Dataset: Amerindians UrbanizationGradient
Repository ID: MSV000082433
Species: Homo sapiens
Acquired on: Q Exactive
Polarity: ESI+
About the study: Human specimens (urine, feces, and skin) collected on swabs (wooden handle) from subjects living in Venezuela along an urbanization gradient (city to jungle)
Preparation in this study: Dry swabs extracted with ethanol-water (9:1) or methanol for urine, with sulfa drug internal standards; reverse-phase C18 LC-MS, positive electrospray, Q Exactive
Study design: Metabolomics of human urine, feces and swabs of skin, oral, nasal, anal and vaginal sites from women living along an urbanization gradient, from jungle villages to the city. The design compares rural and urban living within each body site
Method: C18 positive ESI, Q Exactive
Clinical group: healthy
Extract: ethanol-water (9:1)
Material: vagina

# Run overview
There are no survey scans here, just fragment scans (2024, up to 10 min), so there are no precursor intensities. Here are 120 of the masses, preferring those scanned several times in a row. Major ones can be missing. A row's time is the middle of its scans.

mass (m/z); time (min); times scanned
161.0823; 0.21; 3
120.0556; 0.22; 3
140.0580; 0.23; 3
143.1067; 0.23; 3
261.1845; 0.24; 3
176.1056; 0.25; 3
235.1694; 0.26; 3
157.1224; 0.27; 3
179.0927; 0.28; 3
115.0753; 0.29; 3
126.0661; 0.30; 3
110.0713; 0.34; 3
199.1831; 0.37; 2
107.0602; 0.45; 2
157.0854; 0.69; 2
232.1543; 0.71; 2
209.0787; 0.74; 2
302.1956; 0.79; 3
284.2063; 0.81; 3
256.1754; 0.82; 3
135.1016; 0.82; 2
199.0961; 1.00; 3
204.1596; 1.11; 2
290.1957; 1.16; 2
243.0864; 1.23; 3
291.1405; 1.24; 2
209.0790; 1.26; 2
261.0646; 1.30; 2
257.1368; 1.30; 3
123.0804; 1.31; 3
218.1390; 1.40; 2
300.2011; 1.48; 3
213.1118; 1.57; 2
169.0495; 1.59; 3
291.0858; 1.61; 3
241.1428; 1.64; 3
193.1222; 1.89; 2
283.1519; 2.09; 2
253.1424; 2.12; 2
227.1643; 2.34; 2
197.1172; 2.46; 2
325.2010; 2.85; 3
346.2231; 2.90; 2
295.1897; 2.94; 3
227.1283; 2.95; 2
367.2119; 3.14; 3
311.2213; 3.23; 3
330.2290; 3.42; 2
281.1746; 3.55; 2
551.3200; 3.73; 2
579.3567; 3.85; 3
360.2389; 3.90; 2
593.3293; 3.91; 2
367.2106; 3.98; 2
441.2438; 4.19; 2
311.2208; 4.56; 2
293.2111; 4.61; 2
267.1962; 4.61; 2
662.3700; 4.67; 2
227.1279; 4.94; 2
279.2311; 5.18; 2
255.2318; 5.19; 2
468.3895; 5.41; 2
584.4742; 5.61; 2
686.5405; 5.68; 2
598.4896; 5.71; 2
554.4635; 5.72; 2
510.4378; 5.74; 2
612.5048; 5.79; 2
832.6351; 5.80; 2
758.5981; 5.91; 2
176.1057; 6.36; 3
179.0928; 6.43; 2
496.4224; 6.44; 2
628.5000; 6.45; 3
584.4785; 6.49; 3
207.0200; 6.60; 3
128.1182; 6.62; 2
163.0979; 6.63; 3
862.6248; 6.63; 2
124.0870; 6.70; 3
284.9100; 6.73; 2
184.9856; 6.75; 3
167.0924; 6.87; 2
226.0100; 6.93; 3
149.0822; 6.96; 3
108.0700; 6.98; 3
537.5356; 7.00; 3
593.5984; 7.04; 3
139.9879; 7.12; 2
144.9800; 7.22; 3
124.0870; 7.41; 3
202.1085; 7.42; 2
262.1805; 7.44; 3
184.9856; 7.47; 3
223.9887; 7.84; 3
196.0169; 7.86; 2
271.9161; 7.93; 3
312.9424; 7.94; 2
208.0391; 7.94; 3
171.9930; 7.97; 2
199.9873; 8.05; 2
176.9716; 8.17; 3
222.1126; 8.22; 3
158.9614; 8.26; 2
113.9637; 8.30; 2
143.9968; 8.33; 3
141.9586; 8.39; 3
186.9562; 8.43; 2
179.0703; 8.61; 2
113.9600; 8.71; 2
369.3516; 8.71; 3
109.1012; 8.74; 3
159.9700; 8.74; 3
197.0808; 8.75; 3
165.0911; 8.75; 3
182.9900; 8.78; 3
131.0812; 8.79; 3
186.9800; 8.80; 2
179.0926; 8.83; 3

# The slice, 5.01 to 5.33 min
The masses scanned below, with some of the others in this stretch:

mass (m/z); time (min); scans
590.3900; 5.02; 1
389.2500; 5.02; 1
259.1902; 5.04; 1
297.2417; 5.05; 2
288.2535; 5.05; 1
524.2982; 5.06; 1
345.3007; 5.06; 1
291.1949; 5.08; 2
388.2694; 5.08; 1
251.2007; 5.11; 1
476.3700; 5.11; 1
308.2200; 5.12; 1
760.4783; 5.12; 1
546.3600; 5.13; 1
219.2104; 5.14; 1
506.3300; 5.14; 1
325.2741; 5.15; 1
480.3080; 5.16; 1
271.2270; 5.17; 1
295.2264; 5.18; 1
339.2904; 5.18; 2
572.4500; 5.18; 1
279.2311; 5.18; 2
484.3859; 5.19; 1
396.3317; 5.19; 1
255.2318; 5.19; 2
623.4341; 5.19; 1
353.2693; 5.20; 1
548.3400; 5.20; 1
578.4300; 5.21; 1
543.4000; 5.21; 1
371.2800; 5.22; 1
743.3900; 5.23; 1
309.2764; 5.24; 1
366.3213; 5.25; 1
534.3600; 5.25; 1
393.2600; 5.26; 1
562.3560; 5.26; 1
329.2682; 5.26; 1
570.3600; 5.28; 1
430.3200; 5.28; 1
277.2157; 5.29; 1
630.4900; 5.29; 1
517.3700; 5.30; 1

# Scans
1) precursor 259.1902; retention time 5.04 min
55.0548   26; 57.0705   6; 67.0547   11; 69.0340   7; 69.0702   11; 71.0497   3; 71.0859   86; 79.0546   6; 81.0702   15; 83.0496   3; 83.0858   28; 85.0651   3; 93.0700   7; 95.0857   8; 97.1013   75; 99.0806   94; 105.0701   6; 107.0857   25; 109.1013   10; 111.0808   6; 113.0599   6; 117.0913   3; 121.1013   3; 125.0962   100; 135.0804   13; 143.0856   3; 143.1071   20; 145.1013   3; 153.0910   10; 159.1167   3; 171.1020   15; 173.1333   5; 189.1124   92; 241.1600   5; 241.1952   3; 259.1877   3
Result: C14H27O4+; most likely C14H26O4 as [M+H]+. No structure assigned. Likely class: Fatty Acyls.
Structure candidates for C14H26O4 [M+H]+, most likely first:
- 9-(3-methylbutoxy)-9-oxononanoic acid, CC(C)CCOC(=O)CCCCCCCC(=O)O: 0.34
- 9-oxo-9-pentoxynonanoic acid, CCCCCOC(=O)CCCCCCCC(=O)O: 0.14
- 8-hexanoyloxyoctanoic acid, CCCCCC(=O)OCCCCCCCC(=O)O (in silico): 0.04
- not listed: 0.48
Peaks:
- 55.0548 C4H7+
- 57.0705 C4H9+
- 67.0547 C5H7+ (C9H20O4 lost)
- 69.0340 C4H5O+ (C10H22O3 lost)
- 69.0702 C5H9+ (C9H18O4 lost)
- 71.0859 C5H11+ (C9H16O4 lost)
- 79.0546 C6H7+
- 81.0702 C6H9+ (C8H18O4 lost)
- 83.0858 C6H11+ (C8H16O4 lost)
- 93.0700 C7H9+
- 95.0857 C7H11+ (C7H16O4 lost)
- 97.1013 C7H13+ (C7H14O4 lost)
- 99.0806 C6H11O+ (C8H16O3 lost)
- 105.0701 C8H9+
- 107.0857 C8H11+
- 109.1013 C8H13+ (C6H14O4 lost)
- 111.0808 C7H11O+ (C7H16O3 lost)
- 113.0599 C6H9O2+ (C8H18O2 lost)
- 135.0804 C9H11O+
- 143.1071 C8H15O2+ (C6H12O2 lost)
- 171.1020 C9H15O3+ (C5H12O lost)
- 173.1333 C13H17+
- 189.1124 C9H17O4+ (C5H10 lost)
- 259.1877 C14H27O4+ (precursor)

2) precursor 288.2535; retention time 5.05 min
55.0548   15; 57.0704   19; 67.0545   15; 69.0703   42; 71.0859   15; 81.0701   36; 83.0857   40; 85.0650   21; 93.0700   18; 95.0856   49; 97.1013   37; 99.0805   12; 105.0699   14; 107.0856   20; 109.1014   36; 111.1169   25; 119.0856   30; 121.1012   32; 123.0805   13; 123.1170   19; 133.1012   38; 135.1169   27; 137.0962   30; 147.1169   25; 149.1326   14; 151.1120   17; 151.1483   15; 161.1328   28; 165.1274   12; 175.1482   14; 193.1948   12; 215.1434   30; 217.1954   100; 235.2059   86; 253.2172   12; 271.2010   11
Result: C16H34NO3+; most likely C16H30O3 as [M+NH4]+. No structure assigned.
Peaks:
- 55.0548 C4H7+
- 57.0704 C4H9+
- 67.0545 C5H7+
- 69.0703 C5H9+
- 71.0859 C5H11+
- 81.0701 C6H9+
- 83.0857 C6H11+
- 85.0650 C5H9O+
- 93.0700 C7H9+
- 95.0856 C7H11+
- 97.1013 C7H13+ (C9H21NO3 lost)
- 99.0805 C6H11O+ (C10H23NO2 lost)
- 105.0699 C8H9+
- 107.0856 C8H11+
- 109.1014 C8H13+
- 111.1169 C8H15+ (C8H19NO3 lost)
- 119.0856 C9H11+
- 123.1170 C9H15+
- 133.1012 C10H13+
- 135.1169 C10H15+
- 137.0962 C9H13O+
- 147.1169 C11H15+
- 149.1326 C11H17+
- 151.1120 C10H15O+
- 151.1483 C11H19+
- 175.1482 C13H19+
- 193.1948 C14H25+
- 217.1954 C16H25+
- 235.2059 C16H27O+ (2 H2O + NH3 lost)
- 253.2172 C16H29O2+ (H2O + NH3 lost)

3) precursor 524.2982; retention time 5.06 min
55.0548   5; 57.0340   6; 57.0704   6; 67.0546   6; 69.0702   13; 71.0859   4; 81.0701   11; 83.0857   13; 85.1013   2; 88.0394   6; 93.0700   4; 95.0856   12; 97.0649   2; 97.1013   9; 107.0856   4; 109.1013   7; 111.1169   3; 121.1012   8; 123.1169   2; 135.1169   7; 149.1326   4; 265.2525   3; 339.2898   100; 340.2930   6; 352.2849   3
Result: Ion formula C24H47NO9P+; adduct and structure open.
Peaks:
- 55.0548 C4H7+
- 57.0340 C3H5O+
- 57.0704 C4H9+
- 67.0546 C5H7+
- 69.0702 C5H9+
- 81.0701 C6H9+
- 83.0857 C6H11+
- 88.0394 C3H6NO2+
- 93.0700 C7H9+
- 95.0856 C7H11+
- 97.1013 C7H13+
- 109.1013 C8H13+
- 135.1169 C10H15+
- 339.2898 C21H39O3+ (C3H8NO6P lost)

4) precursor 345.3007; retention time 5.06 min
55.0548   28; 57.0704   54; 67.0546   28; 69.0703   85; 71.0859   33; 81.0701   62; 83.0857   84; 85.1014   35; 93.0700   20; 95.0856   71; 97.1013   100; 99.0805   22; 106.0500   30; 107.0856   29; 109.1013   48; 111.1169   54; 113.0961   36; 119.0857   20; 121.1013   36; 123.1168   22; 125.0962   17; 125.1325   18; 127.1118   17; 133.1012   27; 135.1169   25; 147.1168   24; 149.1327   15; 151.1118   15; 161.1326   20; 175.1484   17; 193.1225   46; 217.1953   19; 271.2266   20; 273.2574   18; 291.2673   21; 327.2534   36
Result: C20H41O4+; most likely C20H40O4 as [M+H]+. No structure assigned. Likely class: Fatty Acyls.
Peaks:
- 55.0548 C4H7+
- 57.0704 C4H9+
- 67.0546 C5H7+
- 69.0703 C5H9+
- 71.0859 C5H11+
- 81.0701 C6H9+
- 83.0857 C6H11+
- 85.1014 C6H13+
- 93.0700 C7H9+
- 95.0856 C7H11+
- 97.1013 C7H13+
- 99.0805 C6H11O+
- 107.0856 C8H11+
- 109.1013 C8H13+
- 111.1169 C8H15+
- 113.0961 C7H13O+
- 119.0857 C9H11+
- 123.1168 C9H15+
- 125.1325 C9H17+
- 127.1118 C8H15O+
- 133.1012 C10H13+
- 135.1169 C10H15+
- 147.1168 C11H15+
- 149.1327 C11H17+
- 151.1118 C10H15O+
- 161.1326 C12H17+
- 175.1484 C13H19+
- 271.2266 C16H31O3+ (C4H10O lost)
- 273.2574 C20H33+
- 291.2673 C20H35O+ (3 H2O lost)

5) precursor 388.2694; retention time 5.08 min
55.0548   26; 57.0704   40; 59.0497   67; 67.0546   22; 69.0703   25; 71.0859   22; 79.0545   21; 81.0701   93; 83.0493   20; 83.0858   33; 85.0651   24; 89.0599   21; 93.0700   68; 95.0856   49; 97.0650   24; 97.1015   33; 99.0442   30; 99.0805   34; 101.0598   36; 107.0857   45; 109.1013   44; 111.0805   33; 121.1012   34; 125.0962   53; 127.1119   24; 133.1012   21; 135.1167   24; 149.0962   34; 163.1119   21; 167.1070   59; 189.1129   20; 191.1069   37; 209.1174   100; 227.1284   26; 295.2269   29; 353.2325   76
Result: Tentative composition C20H38NO6+.
Peaks:
- 55.0548 C4H7+
- 57.0704 C4H9+
- 59.0497 C3H7O+
- 67.0546 C5H7+
- 69.0703 C5H9+
- 71.0859 C5H11+
- 79.0545 C6H7+
- 81.0701 C6H9+
- 83.0493 C5H7O+
- 83.0858 C6H11+
- 85.0651 C5H9O+
- 89.0599 C4H9O2+
- 93.0700 C7H9+
- 95.0856 C7H11+
- 97.0650 C6H9O+
- 97.1015 C7H13+
- 99.0442 C5H7O2+
- 99.0805 C6H11O+
- 101.0598 C5H9O2+
- 107.0857 C8H11+
- 109.1013 C8H13+
- 111.0805 C7H11O+
- 127.1119 C8H15O+
- 133.1012 C10H13+
- 135.1167 C10H15+
- 149.0962 C10H13O+
- 163.1119 C11H15O+
- 167.1070 C10H15O2+
- 189.1129 C9H17O4+ (C11H21NO2 lost)
- 191.1069 C12H15O2+
- 209.1174 C12H17O3+
- 227.1284 C12H19O4+ (C8H19NO2 lost)
- 295.2269 C18H31O3+ (C2H7NO3 lost)
- 353.2325 C20H33O5+ (H2O + NH3 lost)

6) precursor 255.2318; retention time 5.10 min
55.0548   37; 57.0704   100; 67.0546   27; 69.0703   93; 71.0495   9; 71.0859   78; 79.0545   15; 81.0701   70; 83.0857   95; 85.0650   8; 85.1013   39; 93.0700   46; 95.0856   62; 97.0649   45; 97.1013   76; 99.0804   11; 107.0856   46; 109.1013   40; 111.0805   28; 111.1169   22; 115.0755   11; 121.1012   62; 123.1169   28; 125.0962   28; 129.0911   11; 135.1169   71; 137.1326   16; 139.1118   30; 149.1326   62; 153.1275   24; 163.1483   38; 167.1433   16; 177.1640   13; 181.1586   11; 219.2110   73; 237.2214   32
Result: Ion formula C16H31O2+; adduct and structure open.
Peaks:
- 55.0548 C4H7+
- 57.0704 C4H9+ (C12H22O2 lost)
- 67.0546 C5H7+ (C11H24O2 lost)
- 69.0703 C5H9+ (C11H22O2 lost)
- 71.0495 C4H7O+ (C12H24O lost)
- 71.0859 C5H11+ (C11H20O2 lost)
- 79.0545 C6H7+
- 81.0701 C6H9+ (C10H22O2 lost)
- 83.0857 C6H11+ (C10H20O2 lost)
- 85.0650 C5H9O+ (C11H22O lost)
- 85.1013 C6H13+ (C10H18O2 lost)
- 93.0700 C7H9+
- 95.0856 C7H11+ (C9H20O2 lost)
- 97.0649 C6H9O+ (C10H22O lost)
- 97.1013 C7H13+ (C9H18O2 lost)
- 99.0804 C6H11O+ (C10H20O lost)
- 107.0856 C8H11+
- 109.1013 C8H13+ (C8H18O2 lost)
- 111.0805 C7H11O+ (C9H20O lost)
- 111.1169 C8H15+ (C8H16O2 lost)
- 115.0755 C6H11O2+ (C10H20 lost)
- 123.1169 C9H15+ (C7H16O2 lost)
- 129.0911 C7H13O2+ (C9H18 lost)
- 135.1169 C10H15+
- 137.1326 C10H17+ (C6H14O2 lost)
- 139.1118 C9H15O+ (C7H16O lost)
- 153.1275 C10H17O+ (C6H14O lost)
- 167.1433 C11H19O+ (C5H12O lost)
- 177.1640 C13H21+
- 181.1586 C12H21O+ (C4H10O lost)
- 219.2110 C16H27+ (2 H2O lost)
- 237.2214 C16H29O+ (H2O lost)

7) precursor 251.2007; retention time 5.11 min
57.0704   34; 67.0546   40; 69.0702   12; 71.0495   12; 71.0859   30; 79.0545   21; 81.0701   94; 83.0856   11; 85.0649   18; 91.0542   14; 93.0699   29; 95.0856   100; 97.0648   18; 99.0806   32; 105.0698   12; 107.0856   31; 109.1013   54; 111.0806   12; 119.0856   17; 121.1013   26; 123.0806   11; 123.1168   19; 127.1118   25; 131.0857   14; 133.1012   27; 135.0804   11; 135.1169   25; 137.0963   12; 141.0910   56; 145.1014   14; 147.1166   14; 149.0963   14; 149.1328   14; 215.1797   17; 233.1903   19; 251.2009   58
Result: Ion formula C16H27O2+; adduct and structure open.
Peaks:
- 57.0704 C4H9+ (C12H18O2 lost)
- 67.0546 C5H7+ (C11H20O2 lost)
- 69.0702 C5H9+ (C11H18O2 lost)
- 71.0495 C4H7O+ (C12H20O lost)
- 71.0859 C5H11+ (C11H16O2 lost)
- 79.0545 C6H7+ (C10H20O2 lost)
- 81.0701 C6H9+ (C10H18O2 lost)
- 83.0856 C6H11+ (C10H16O2 lost)
- 85.0649 C5H9O+ (C11H18O lost)
- 91.0542 C7H7+ (C9H20O2 lost)
- 93.0699 C7H9+ (C9H18O2 lost)
- 95.0856 C7H11+ (C9H16O2 lost)
- 97.0648 C6H9O+ (C10H18O lost)
- 99.0806 C6H11O+ (C10H16O lost)
- 105.0698 C8H9+ (C8H18O2 lost)
- 107.0856 C8H11+ (C8H16O2 lost)
- 109.1013 C8H13+ (C8H14O2 lost)
- 111.0806 C7H11O+ (C9H16O lost)
- 119.0856 C9H11+ (C7H16O2 lost)
- 123.1168 C9H15+ (C7H12O2 lost)
- 127.1118 C8H15O+ (C8H12O lost)
- 131.0857 C10H11+
- 133.1012 C10H13+ (C6H14O2 lost)
- 135.0804 C9H11O+ (C7H16O lost)
- 135.1169 C10H15+ (C6H12O2 lost)
- 137.0963 C9H13O+ (C7H14O lost)
- 141.0910 C8H13O2+ (C8H14 lost)
- 147.1166 C11H15+ (C5H12O2 lost)
- 149.0963 C10H13O+ (C6H14O lost)
- 149.1328 C11H17+ (C5H10O2 lost)
- 215.1797 C16H23+ (2 H2O lost)
- 233.1903 C16H25O+ (H2O lost)
- 251.2009 C16H27O2+ (precursor)

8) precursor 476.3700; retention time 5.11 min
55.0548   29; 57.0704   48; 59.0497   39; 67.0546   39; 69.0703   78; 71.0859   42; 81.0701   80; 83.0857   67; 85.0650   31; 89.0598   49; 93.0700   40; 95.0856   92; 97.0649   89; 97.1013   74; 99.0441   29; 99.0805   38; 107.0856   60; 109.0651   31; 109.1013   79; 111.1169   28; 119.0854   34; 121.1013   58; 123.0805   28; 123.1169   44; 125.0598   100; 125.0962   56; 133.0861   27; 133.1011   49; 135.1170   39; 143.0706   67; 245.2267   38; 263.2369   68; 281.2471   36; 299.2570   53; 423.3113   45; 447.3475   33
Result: Small ions: 143.0706 C7H11O3+, 135.1170 C10H15+, 133.1011 C10H13+, 133.0861 C6H13O3+, 125.0598 C7H9O2+, 123.1169 C9H15+, 119.0854 C9H11+, 111.1169 C8H15+, 109.1013 C8H13+, 109.0651 C7H9O+, 107.0856 C8H11+, 99.0805 C6H11O+, 99.0441 C5H7O2+, 97.1013 C7H13+, 97.0649 C6H9O+, 95.0856 C7H11+, 93.0700 C7H9+, 89.0598 C4H9O2+, 85.0650 C5H9O+, 83.0857 C6H11+, 81.0701 C6H9+, 71.0859 C5H11+, 69.0703 C5H9+, 67.0546 C5H7+, 59.0497 C3H7O+, 57.0704 C4H9+, 55.0548 C4H7+. Often a marker: 133.0861 (polyethylene glycol unit), 89.0598 (polyethylene glycol unit); isomers are possible. Candidate ion formulas, none certain: C24H50N3O6+, score 0.24.

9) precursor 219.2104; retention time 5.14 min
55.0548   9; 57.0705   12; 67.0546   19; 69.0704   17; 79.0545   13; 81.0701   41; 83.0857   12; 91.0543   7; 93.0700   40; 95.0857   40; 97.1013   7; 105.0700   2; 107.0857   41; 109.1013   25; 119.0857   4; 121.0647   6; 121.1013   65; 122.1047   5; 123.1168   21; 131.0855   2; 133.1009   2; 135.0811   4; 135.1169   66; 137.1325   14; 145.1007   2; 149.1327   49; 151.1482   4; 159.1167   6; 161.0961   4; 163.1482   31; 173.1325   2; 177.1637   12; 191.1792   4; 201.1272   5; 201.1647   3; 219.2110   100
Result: Ion formula C16H27+; adduct and structure open.
Peaks:
- 55.0548 C4H7+ (C12H20 lost)
- 57.0705 C4H9+ (C12H18 lost)
- 67.0546 C5H7+ (C11H20 lost)
- 69.0704 C5H9+ (C11H18 lost)
- 79.0545 C6H7+ (C10H20 lost)
- 81.0701 C6H9+ (C10H18 lost)
- 83.0857 C6H11+ (C10H16 lost)
- 91.0543 C7H7+ (C9H20 lost)
- 93.0700 C7H9+ (C9H18 lost)
- 95.0857 C7H11+ (C9H16 lost)
- 97.1013 C7H13+ (C9H14 lost)
- 107.0857 C8H11+ (C8H16 lost)
- 109.1013 C8H13+ (C8H14 lost)
- 119.0857 C9H11+ (C7H16 lost)
- 123.1168 C9H15+ (C7H12 lost)
- 135.1169 C10H15+ (C6H12 lost)
- 137.1325 C10H17+ (C6H10 lost)
- 149.1327 C11H17+ (C5H10 lost)
- 151.1482 C11H19+ (C5H8 lost)
- 163.1482 C12H19+ (C4H8 lost)
- 177.1637 C13H21+ (C3H6 lost)
- 191.1792 C14H23+ (C2H4 lost)
- 219.2110 C16H27+ (precursor)

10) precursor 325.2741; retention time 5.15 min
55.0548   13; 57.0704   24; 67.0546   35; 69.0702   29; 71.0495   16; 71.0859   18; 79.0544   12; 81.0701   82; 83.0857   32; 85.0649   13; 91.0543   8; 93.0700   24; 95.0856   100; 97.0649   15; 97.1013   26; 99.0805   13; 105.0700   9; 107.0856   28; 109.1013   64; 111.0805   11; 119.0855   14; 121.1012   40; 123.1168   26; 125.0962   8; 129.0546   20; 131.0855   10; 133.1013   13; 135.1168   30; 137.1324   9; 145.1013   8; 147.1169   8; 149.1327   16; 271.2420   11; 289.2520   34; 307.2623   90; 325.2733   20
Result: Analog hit: FA 16:1 | [M+H-H2O]+ | delta +88.0524 | +C4H8O2. Ion formula C20H37O3+. The link is tentative.
Peaks:
- 55.0548 C4H7+
- 57.0704 C4H9+
- 67.0546 C5H7+
- 69.0702 C5H9+
- 71.0495 C4H7O+
- 71.0859 C5H11+
- 79.0544 C6H7+
- 81.0701 C6H9+
- 83.0857 C6H11+
- 85.0649 C5H9O+
- 93.0700 C7H9+
- 95.0856 C7H11+
- 97.0649 C6H9O+
- 97.1013 C7H13+
- 99.0805 C6H11O+
- 105.0700 C8H9+
- 107.0856 C8H11+
- 109.1013 C8H13+
- 111.0805 C7H11O+
- 119.0855 C9H11+
- 123.1168 C9H15+
- 133.1013 C10H13+
- 135.1168 C10H15+ (C10H22O3 lost)
- 137.1324 C10H17+ (C10H20O3 lost)
- 149.1327 C11H17+ (C9H20O3 lost)
- 307.2623 C20H35O2+ (H2O lost)
- 325.2733 C20H37O3+ (precursor)

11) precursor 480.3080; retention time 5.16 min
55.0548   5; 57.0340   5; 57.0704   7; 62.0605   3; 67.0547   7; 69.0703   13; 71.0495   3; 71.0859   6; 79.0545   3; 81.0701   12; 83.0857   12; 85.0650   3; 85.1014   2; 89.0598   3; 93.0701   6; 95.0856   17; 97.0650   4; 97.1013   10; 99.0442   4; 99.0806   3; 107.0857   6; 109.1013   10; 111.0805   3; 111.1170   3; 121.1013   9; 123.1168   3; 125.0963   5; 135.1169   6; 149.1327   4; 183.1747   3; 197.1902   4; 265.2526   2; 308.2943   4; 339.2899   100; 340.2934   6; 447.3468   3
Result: lysophosphatidylethanolamine; LPE 18:1; C23H46NO7P; [M+H]+.
Peaks:
- 55.0548 C4H7+
- 57.0340 C3H5O+
- 57.0704 C4H9+
- 67.0547 C5H7+
- 69.0703 C5H9+
- 71.0859 C5H11+
- 81.0701 C6H9+
- 83.0857 C6H11+
- 93.0701 C7H9+
- 95.0856 C7H11+
- 97.1013 C7H13+
- 107.0857 C8H11+
- 109.1013 C8H13+
- 135.1169 C10H15+
- 197.1902 C13H25O+
- 339.2899 C21H39O3+ (C2H8NO4P lost)

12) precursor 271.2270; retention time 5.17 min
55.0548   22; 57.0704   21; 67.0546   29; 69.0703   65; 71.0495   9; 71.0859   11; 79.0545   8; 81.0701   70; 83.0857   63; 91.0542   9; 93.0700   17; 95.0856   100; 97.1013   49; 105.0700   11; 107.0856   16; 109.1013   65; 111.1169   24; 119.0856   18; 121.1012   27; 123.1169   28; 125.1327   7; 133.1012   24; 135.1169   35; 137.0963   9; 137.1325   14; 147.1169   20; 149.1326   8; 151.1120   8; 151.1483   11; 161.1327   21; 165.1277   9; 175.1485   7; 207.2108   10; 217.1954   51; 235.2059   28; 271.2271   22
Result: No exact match. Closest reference: FA 18:2;O ([M+H]+ 297.2424), shifted by -26.0157 (-C2H2). That gives C16H30O3 ([M+H]+). Likely change: C2H2 fewer. The link is tentative.
Peaks:
- 55.0548 C4H7+
- 57.0704 C4H9+
- 67.0546 C5H7+
- 69.0703 C5H9+
- 71.0495 C4H7O+
- 71.0859 C5H11+
- 79.0545 C6H7+
- 81.0701 C6H9+ (C10H22O3 lost)
- 83.0857 C6H11+ (C10H20O3 lost)
- 91.0542 C7H7+
- 93.0700 C7H9+
- 95.0856 C7H11+ (C9H20O3 lost)
- 97.1013 C7H13+ (C9H18O3 lost)
- 105.0700 C8H9+
- 107.0856 C8H11+
- 109.1013 C8H13+ (C8H18O3 lost)
- 111.1169 C8H15+ (C8H16O3 lost)
- 119.0856 C9H11+
- 123.1169 C9H15+ (C7H16O3 lost)
- 133.1012 C10H13+
- 135.1169 C10H15+
- 137.1325 C10H17+ (C6H14O3 lost)
- 147.1169 C11H15+
- 149.1326 C11H17+
- 217.1954 C16H25+ (3 H2O lost)
- 235.2059 C16H27O+ (2 H2O lost)
- 271.2271 C16H31O3+ (precursor)

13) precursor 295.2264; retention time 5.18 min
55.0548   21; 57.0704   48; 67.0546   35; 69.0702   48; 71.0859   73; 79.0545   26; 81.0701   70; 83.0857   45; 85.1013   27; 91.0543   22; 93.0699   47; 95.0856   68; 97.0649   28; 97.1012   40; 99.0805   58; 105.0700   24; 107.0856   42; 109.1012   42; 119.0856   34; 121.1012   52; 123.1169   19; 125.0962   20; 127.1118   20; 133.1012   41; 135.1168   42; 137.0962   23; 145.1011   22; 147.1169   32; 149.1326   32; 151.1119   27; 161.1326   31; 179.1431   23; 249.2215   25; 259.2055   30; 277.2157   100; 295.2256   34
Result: Ion formula C18H31O3+; adduct and structure open.
Peaks:
- 55.0548 C4H7+
- 57.0704 C4H9+
- 67.0546 C5H7+
- 69.0702 C5H9+
- 71.0859 C5H11+
- 79.0545 C6H7+
- 81.0701 C6H9+
- 83.0857 C6H11+
- 85.1013 C6H13+
- 91.0543 C7H7+
- 93.0699 C7H9+
- 95.0856 C7H11+
- 97.0649 C6H9O+ (C12H22O2 lost)
- 97.1012 C7H13+ (C11H18O3 lost)
- 99.0805 C6H11O+ (C12H20O2 lost)
- 105.0700 C8H9+ (C10H22O3 lost)
- 107.0856 C8H11+ (C10H20O3 lost)
- 109.1012 C8H13+ (C10H18O3 lost)
- 119.0856 C9H11+ (C9H20O3 lost)
- 123.1169 C9H15+ (C9H16O3 lost)
- 127.1118 C8H15O+ (C10H16O2 lost)
- 133.1012 C10H13+ (C8H18O3 lost)
- 135.1168 C10H15+ (C8H16O3 lost)
- 137.0962 C9H13O+ (C9H18O2 lost)
- 145.1011 C11H13+
- 147.1169 C11H15+ (C7H16O3 lost)
- 149.1326 C11H17+ (C7H14O3 lost)
- 151.1119 C10H15O+ (C8H16O2 lost)
- 161.1326 C12H17+ (C6H14O3 lost)
- 179.1431 C12H19O+ (C6H12O2 lost)
- 249.2215 C17H29O+ (CH2O2 lost)
- 259.2055 C18H27O+ (2 H2O lost)
- 277.2157 C18H29O2+ (H2O lost)
- 295.2256 C18H31O3+ (precursor)

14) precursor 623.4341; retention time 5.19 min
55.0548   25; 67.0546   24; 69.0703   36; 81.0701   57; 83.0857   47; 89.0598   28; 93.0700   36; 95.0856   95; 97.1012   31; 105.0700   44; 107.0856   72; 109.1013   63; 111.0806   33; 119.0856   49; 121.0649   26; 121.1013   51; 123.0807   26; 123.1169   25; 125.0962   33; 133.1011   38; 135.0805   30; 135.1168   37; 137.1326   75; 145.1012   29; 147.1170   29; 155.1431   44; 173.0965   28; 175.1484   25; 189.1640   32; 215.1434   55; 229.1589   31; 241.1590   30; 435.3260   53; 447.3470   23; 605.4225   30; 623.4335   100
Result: Ion formula C39H59O6+; adduct and structure open.
Peaks:
- 55.0548 C4H7+
- 67.0546 C5H7+
- 69.0703 C5H9+
- 81.0701 C6H9+
- 83.0857 C6H11+
- 93.0700 C7H9+
- 95.0856 C7H11+
- 97.1012 C7H13+
- 105.0700 C8H9+
- 107.0856 C8H11+
- 109.1013 C8H13+
- 111.0806 C7H11O+
- 119.0856 C9H11+
- 121.0649 C8H9O+
- 123.1169 C9H15+
- 133.1011 C10H13+
- 135.0805 C9H11O+
- 135.1168 C10H15+
- 137.1326 C10H17+
- 145.1012 C11H13+
- 147.1170 C11H15+
- 155.1431 C10H19O+
- 173.0965 C12H13O+
- 175.1484 C13H19+
- 189.1640 C14H21+
- 215.1434 C15H19O+
- 229.1589 C16H21O+
- 241.1590 C17H21O+
- 435.3260 C30H43O2+ (C9H16O4 lost)
- 447.3470 C28H47O4+ (C11H12O2 lost)
- 605.4225 C39H57O5+ (H2O lost)
- 623.4335 C39H59O6+ (precursor)

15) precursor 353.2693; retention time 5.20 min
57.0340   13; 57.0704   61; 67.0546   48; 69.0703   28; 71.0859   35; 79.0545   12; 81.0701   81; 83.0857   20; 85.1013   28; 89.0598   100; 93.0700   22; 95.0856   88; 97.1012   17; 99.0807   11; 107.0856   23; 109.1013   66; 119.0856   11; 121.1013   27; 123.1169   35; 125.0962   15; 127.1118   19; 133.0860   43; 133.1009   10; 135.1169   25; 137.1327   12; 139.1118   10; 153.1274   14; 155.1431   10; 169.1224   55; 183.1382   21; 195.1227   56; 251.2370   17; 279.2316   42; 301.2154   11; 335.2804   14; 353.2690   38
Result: Ion formula C21H37O4+; adduct and structure open.
Peaks:
- 57.0340 C3H5O+
- 57.0704 C4H9+
- 67.0546 C5H7+
- 69.0703 C5H9+
- 71.0859 C5H11+
- 79.0545 C6H7+
- 81.0701 C6H9+
- 83.0857 C6H11+
- 85.1013 C6H13+
- 93.0700 C7H9+
- 95.0856 C7H11+
- 97.1012 C7H13+
- 99.0807 C6H11O+
- 107.0856 C8H11+
- 109.1013 C8H13+
- 119.0856 C9H11+
- 123.1169 C9H15+
- 127.1118 C8H15O+
- 133.1009 C10H13+
- 135.1169 C10H15+
- 137.1327 C10H17+
- 139.1118 C9H15O+
- 153.1274 C10H17O+
- 155.1431 C10H19O+ (C11H18O3 lost)
- 169.1224 C10H17O2+ (C11H20O2 lost)
- 183.1382 C11H19O2+ (C10H18O2 lost)
- 251.2370 C17H31O+ (C4H6O3 lost)
- 279.2316 C18H31O2+ (C3H6O2 lost)
- 301.2154 C20H29O2+
- 353.2690 C21H37O4+ (precursor)

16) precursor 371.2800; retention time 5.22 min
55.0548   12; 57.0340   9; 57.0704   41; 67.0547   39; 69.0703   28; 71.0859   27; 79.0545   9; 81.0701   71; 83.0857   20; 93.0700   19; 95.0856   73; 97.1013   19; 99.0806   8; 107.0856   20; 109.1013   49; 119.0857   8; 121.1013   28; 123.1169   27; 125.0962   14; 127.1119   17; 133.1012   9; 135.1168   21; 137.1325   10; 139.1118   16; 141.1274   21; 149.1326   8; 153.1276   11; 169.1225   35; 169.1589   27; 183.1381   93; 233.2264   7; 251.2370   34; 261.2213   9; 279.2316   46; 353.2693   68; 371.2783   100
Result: A weak lead: MG 18:2;O, C21H38O5, [M+H]+.
Peaks:
- 55.0548 C4H7+
- 57.0340 C3H5O+
- 57.0704 C4H9+
- 67.0547 C5H7+
- 69.0703 C5H9+
- 71.0859 C5H11+
- 79.0545 C6H7+
- 81.0701 C6H9+
- 83.0857 C6H11+
- 93.0700 C7H9+
- 95.0856 C7H11+
- 97.1013 C7H13+
- 99.0806 C6H11O+
- 107.0856 C8H11+
- 109.1013 C8H13+
- 119.0857 C9H11+
- 123.1169 C9H15+
- 127.1119 C8H15O+
- 133.1012 C10H13+
- 135.1168 C10H15+
- 137.1325 C10H17+
- 139.1118 C9H15O+
- 141.1274 C9H17O+
- 149.1326 C11H17+
- 153.1276 C10H17O+
- 169.1225 C10H17O2+
- 169.1589 C11H21O+
- 183.1381 C11H19O2+ (C10H20O3 lost)
- 233.2264 C17H29+ (C4H10O5 lost)
- 251.2370 C17H31O+ (C4H8O4 lost)
- 261.2213 C18H29O+
- 279.2316 C18H31O2+ (C3H8O3 lost)
- 353.2693 C21H37O4+ (H2O lost)
- 371.2783 C21H39O5+ (precursor)

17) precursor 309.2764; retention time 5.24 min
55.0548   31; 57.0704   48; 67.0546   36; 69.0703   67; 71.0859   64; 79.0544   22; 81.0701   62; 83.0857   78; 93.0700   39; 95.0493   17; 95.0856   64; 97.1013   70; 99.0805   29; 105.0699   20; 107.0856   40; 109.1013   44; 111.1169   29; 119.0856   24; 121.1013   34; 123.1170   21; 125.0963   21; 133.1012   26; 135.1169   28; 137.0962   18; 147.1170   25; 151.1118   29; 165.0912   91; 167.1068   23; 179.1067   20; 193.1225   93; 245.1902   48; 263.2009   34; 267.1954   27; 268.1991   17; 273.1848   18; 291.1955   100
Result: Small ions: 109.1013 C8H13+, 107.0856 C8H11+, 105.0699 C8H9+, 99.0805 C6H11O+, 97.1013 C7H13+, 95.0856 C7H11+, 95.0493 C6H7O+, 93.0700 C7H9+, 83.0857 C6H11+, 81.0701 C6H9+, 79.0544 C6H7+, 71.0859 C5H11+, 69.0703 C5H9+, 67.0546 C5H7+, 57.0704 C4H9+, 55.0548 C4H7+.

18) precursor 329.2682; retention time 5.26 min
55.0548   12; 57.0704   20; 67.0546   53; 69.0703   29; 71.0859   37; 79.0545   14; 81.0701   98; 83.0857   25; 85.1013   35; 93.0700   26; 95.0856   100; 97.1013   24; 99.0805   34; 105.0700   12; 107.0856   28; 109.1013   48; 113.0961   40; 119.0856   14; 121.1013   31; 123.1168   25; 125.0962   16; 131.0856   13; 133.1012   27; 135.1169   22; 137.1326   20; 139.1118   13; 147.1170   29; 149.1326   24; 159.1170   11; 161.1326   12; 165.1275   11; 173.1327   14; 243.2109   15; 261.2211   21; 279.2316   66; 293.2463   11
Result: A weak lead: FA 18:1;O2 methyl ester, C19H36O4, [M+H]+.
Peaks:
- 55.0548 C4H7+
- 57.0704 C4H9+
- 67.0546 C5H7+
- 69.0703 C5H9+
- 71.0859 C5H11+
- 79.0545 C6H7+
- 81.0701 C6H9+
- 83.0857 C6H11+
- 85.1013 C6H13+
- 93.0700 C7H9+
- 95.0856 C7H11+
- 97.1013 C7H13+
- 99.0805 C6H11O+
- 105.0700 C8H9+
- 107.0856 C8H11+
- 109.1013 C8H13+
- 113.0961 C7H13O+
- 119.0856 C9H11+
- 123.1168 C9H15+
- 131.0856 C10H11+
- 133.1012 C10H13+
- 135.1169 C10H15+
- 137.1326 C10H17+ (C9H20O4 lost)
- 139.1118 C9H15O+ (C10H22O3 lost)
- 147.1170 C11H15+
- 149.1326 C11H17+
- 159.1170 C12H15+
- 161.1326 C12H17+
- 165.1275 C11H17O+
- 173.1327 C13H17+
- 243.2109 C18H27+
- 261.2211 C18H29O+
- 279.2316 C18H31O2+

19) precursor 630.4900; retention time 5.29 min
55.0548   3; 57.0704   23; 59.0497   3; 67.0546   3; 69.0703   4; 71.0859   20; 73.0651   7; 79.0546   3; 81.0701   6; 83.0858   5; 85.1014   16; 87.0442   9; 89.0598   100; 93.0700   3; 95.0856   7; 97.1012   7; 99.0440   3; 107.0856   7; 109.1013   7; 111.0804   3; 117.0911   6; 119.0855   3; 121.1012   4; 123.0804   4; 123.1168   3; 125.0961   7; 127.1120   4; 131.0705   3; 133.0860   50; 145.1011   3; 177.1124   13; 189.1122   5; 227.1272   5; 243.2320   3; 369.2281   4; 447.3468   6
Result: Small ions: 133.0860 C6H13O3+, 117.0911 C6H13O2+, 109.1013 C8H13+, 107.0856 C8H11+, 97.1012 C7H13+, 95.0856 C7H11+, 89.0598 C4H9O2+, 87.0442 C4H7O2+, 85.1014 C6H13+, 83.0858 C6H11+, 81.0701 C6H9+, 73.0651 C4H9O+, 71.0859 C5H11+, 57.0704 C4H9+. Often a marker: 133.0860 (polyethylene glycol unit), 89.0598 (polyethylene glycol unit); isomers are possible.

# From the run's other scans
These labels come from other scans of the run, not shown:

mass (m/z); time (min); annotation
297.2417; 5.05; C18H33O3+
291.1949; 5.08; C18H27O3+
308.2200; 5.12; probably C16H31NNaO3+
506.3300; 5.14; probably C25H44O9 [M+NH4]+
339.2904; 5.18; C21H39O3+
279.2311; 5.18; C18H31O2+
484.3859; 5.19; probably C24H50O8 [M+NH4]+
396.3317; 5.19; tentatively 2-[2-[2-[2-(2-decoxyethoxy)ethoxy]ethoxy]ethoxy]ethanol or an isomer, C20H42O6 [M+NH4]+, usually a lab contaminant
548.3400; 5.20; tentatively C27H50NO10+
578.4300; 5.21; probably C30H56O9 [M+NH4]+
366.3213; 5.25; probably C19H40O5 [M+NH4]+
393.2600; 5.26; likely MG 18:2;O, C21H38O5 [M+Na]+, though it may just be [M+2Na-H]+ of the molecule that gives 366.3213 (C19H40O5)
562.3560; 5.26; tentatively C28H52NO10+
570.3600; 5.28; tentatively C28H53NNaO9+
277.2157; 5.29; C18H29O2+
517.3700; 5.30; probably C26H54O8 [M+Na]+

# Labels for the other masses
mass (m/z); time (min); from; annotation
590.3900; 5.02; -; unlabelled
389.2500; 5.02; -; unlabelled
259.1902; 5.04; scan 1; probably C14H26O4 [M+H]+
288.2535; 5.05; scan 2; probably C16H30O3 [M+NH4]+
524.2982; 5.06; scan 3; C24H47NO9P+
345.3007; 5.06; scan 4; probably C20H40O4 [M+H]+
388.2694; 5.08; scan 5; tentatively C20H38NO6+
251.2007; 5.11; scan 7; C16H27O2+
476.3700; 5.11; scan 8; unlabelled
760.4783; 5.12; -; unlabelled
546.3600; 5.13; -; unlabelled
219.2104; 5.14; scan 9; C16H27+
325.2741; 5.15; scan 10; C20H37O3+
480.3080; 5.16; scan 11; LPE 18:1, C23H46NO7P [M+H]+
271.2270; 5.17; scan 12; probably C16H30O3 [M+H]+
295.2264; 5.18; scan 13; C18H31O3+
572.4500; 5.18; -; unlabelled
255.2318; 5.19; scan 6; C16H31O2+
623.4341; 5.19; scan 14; C39H59O6+
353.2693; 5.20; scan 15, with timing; probably [M+H-H2O]+ of the molecule that gives 371.2800 (tentatively MG 18:2;O)
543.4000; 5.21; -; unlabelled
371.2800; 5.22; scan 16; tentatively MG 18:2;O, C21H38O5 [M+H]+
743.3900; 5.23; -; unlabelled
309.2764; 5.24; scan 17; unlabelled
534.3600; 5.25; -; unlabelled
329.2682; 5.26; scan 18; tentatively FA 18:1;O2 methyl ester, C19H36O4 [M+H]+
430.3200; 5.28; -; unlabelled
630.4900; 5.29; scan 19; unlabelled

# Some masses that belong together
- At 5.22 min, 2 masses probably come from one molecule, tentatively MG 18:2;O (C21H38O5): 371.2800 [M+H]+ and 353.2693 [M+H-H2O]+.